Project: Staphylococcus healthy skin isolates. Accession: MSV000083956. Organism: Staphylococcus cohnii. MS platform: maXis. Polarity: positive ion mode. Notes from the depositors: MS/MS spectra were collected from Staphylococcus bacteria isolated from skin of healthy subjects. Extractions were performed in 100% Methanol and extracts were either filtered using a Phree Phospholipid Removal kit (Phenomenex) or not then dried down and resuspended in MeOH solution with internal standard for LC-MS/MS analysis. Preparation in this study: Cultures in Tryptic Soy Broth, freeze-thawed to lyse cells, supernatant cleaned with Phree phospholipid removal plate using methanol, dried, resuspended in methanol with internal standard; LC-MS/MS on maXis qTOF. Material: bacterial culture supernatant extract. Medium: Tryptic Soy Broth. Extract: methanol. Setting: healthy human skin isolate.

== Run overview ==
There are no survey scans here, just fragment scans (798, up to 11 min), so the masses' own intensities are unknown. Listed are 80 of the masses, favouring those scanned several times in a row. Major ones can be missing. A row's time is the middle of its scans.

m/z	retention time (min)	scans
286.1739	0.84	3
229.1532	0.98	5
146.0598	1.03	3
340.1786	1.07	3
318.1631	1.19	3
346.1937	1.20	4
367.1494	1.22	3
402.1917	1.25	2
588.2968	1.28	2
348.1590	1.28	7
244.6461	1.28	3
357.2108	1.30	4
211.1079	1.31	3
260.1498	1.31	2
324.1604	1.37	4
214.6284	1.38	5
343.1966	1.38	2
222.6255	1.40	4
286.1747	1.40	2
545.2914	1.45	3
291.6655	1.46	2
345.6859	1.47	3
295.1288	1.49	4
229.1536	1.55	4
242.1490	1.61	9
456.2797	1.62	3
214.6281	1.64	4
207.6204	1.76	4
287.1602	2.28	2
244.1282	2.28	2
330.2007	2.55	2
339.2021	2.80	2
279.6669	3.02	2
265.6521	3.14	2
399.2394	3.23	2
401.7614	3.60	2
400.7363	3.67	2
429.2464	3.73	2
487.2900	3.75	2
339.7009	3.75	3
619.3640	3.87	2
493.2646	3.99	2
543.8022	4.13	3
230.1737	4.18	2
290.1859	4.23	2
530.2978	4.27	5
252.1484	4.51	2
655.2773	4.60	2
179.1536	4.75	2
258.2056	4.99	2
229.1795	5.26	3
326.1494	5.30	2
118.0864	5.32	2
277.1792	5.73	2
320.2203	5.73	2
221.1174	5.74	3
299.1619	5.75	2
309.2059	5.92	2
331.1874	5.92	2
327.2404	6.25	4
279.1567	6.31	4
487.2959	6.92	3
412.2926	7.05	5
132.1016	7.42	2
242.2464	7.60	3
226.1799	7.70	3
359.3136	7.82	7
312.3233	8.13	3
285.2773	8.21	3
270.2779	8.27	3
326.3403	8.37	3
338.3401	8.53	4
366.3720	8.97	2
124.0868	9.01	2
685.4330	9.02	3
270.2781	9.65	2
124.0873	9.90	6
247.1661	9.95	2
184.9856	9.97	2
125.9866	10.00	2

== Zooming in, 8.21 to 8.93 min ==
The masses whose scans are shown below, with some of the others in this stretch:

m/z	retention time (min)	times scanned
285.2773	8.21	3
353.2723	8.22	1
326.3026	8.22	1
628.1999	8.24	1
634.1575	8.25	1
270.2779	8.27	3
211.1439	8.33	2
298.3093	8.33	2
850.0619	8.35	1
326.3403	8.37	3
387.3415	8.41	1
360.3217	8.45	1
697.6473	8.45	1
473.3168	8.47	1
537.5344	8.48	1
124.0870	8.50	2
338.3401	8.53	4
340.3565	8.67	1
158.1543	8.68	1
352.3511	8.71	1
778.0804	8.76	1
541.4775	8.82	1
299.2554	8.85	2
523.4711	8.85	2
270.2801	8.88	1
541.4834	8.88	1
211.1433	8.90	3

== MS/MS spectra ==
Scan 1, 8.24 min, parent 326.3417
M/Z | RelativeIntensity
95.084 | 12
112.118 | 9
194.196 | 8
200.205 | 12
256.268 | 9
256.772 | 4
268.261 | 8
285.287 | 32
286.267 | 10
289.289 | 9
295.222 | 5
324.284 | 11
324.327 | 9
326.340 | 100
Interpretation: Best ion formula, uncertain: C21H44NO+. This scan alone may not settle the call.

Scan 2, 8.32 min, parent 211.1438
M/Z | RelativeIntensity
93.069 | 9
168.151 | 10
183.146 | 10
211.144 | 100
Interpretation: Best ion formula, uncertain: C11H19N2O2+.

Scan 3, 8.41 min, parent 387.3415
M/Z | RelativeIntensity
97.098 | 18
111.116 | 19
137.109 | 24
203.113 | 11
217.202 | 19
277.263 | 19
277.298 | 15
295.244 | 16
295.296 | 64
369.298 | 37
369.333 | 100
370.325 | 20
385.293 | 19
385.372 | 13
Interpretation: Precursor loses H2O to 369.333. The ion is C23H47O4+. This scan alone may not settle the call. Some main peaks are unassigned, so the spectrum may be mixed.

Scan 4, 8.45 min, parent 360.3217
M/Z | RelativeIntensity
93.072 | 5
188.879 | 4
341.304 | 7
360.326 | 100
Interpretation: The ion is C22H43NNaO+. This ion alone may not settle the call.

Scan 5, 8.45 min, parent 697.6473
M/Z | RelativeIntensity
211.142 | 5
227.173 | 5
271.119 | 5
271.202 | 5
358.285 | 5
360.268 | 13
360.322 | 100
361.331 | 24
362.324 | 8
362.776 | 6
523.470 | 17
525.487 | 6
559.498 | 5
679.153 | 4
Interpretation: Best ion formula, uncertain: C44H86N2NaO2+. This scan alone may not settle the call.

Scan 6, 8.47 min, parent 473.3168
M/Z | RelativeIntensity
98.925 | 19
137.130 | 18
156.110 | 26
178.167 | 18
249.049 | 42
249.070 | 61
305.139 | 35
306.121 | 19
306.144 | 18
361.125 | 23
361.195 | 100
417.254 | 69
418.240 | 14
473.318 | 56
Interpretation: Precursor loses C4H8 to 417.254. The ion is C29H46O3P+. This scan alone may not settle the call.

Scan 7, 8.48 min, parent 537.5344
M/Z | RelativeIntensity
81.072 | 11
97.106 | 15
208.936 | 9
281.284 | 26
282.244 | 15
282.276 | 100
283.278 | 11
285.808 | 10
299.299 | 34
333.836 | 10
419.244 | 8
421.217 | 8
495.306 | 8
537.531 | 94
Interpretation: [M+H]+ of C34H68N2O2; a weak lead is N-[2-(hexadecanoylamino)ethyl]hexadecanamide, CCCCCCCCCCCCCCCC(=O)NCCNC(=O)CCCCCCCCCCCCCCC or something close to it. This scan alone may not settle the call.

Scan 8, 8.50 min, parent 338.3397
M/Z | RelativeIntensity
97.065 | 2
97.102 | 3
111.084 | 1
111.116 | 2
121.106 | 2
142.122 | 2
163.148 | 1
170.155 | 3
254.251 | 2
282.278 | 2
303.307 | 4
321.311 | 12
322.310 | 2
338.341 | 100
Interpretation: Precursor loses C4H8 to 282.278. Assigned product ions: 303.307 C22H39+, 97.102 C7H13+. The ion is C22H44NO+.

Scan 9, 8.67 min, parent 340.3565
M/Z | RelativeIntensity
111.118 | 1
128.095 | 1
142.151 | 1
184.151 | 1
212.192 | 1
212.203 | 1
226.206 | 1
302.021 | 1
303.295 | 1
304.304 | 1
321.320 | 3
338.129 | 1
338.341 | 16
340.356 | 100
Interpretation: The ion is C22H46NO+. This scan alone may not settle the call.

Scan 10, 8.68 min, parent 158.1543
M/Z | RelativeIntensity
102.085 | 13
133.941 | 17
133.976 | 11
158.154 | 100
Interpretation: Best ion formula, uncertain: C9H20NO+. This scan alone may not settle the call.

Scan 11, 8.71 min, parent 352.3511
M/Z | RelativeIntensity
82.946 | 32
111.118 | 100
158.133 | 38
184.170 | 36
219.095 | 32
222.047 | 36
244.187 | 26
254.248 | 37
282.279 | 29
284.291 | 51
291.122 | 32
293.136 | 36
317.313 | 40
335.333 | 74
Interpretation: Precursor loses H2O + NH3 to 317.313, C5H8 to 284.291. Low-mass fragments fit 111.118 C8H15+.

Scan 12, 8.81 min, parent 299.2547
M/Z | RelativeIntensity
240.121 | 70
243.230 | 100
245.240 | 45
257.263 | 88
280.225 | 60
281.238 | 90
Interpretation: Best ion formula, uncertain: C18H35O3+. This scan alone may not settle the call.

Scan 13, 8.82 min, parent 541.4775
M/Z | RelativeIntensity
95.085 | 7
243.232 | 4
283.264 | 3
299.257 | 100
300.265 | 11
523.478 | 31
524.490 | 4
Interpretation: Best ion formula, uncertain: C33H65O5+. This scan alone may not settle the call.

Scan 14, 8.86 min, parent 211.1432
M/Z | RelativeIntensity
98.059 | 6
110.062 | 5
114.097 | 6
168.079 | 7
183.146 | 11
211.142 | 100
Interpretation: Best ion formula, uncertain: C11H19N2O2+.

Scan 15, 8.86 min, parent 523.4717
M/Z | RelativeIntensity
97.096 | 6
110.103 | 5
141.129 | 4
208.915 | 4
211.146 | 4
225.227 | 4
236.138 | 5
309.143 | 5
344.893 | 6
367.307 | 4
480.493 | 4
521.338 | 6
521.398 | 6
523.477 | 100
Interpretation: Best ion formula, uncertain: C33H63O4+. This ion alone may not settle the call.

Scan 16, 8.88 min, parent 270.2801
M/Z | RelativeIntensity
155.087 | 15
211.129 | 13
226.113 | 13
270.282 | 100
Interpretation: Best ion formula, uncertain: C17H36NO+. This scan alone may not settle the call.

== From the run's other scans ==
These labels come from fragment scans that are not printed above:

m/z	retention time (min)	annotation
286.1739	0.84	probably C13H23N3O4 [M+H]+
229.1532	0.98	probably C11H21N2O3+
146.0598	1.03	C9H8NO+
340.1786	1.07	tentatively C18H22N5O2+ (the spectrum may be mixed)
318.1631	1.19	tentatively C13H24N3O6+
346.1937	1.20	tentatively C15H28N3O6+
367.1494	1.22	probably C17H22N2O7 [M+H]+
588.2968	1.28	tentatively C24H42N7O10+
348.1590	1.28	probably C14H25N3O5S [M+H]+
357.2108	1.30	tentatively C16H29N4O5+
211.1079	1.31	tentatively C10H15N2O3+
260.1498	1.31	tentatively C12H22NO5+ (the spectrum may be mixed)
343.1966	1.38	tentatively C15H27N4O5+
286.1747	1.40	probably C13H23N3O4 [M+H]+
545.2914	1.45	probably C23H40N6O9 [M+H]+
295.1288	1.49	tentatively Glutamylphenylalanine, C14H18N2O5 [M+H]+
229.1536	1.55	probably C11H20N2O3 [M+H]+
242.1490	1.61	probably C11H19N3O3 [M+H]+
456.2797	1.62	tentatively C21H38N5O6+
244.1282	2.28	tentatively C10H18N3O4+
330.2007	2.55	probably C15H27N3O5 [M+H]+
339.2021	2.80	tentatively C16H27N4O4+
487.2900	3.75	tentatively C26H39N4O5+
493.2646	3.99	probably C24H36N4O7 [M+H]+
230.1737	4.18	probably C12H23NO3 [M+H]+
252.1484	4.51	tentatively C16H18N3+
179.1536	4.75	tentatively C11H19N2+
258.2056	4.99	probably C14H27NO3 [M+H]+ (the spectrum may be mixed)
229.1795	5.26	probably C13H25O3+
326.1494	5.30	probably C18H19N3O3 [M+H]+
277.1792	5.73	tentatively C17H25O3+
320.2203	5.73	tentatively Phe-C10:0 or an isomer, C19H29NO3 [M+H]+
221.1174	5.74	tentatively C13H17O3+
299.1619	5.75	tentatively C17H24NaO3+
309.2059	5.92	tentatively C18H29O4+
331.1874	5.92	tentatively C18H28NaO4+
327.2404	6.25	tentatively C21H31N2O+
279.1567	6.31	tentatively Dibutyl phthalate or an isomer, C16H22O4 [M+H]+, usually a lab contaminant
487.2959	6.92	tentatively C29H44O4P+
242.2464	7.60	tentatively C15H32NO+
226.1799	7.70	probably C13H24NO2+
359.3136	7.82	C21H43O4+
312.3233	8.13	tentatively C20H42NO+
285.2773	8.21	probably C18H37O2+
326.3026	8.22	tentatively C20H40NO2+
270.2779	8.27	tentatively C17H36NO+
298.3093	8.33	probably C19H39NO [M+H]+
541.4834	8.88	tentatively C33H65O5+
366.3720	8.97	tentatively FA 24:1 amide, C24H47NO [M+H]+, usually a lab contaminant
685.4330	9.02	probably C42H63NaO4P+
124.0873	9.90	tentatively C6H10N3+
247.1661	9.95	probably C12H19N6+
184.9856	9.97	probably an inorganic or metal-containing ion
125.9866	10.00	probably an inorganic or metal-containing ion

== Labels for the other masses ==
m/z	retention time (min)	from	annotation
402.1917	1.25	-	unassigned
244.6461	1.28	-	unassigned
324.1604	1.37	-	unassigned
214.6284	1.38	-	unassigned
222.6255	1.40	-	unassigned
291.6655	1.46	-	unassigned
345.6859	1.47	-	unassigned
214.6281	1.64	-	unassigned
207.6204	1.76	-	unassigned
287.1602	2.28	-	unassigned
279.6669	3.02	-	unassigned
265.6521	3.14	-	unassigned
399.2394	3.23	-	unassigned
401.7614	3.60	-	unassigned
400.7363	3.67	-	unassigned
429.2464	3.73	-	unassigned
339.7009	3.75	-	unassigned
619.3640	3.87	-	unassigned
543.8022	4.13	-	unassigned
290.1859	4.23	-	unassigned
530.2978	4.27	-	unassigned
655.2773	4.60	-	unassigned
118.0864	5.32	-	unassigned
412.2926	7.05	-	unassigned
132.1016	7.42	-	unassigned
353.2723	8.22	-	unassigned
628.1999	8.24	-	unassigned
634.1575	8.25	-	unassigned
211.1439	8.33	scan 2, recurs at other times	tentatively C11H19N2O2+ (perhaps background, or a peak's tail)
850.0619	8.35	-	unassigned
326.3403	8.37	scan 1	tentatively C21H44NO+
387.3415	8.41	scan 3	probably C23H47O4+ (the spectrum may be mixed)
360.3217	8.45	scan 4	probably C22H43NNaO+
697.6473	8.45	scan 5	tentatively C44H86N2NaO2+
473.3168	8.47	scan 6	probably C29H46O3P+
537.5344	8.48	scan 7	tentatively N-[2-(hexadecanoylamino)ethyl]hexadecanamide or an isomer, C34H68N2O2 [M+H]+, usually a lab contaminant
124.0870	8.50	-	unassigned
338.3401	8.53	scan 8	C22H44NO+
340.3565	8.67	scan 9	probably C22H46NO+
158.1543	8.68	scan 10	tentatively C9H20NO+
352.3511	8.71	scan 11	unassigned
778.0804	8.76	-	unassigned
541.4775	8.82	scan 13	tentatively C33H65O5+
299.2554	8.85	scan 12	tentatively C18H35O3+
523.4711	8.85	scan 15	tentatively C33H63O4+
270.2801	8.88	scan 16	tentatively C17H36NO+
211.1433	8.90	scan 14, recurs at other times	tentatively C11H19N2O2+ (perhaps background, or a peak's tail)
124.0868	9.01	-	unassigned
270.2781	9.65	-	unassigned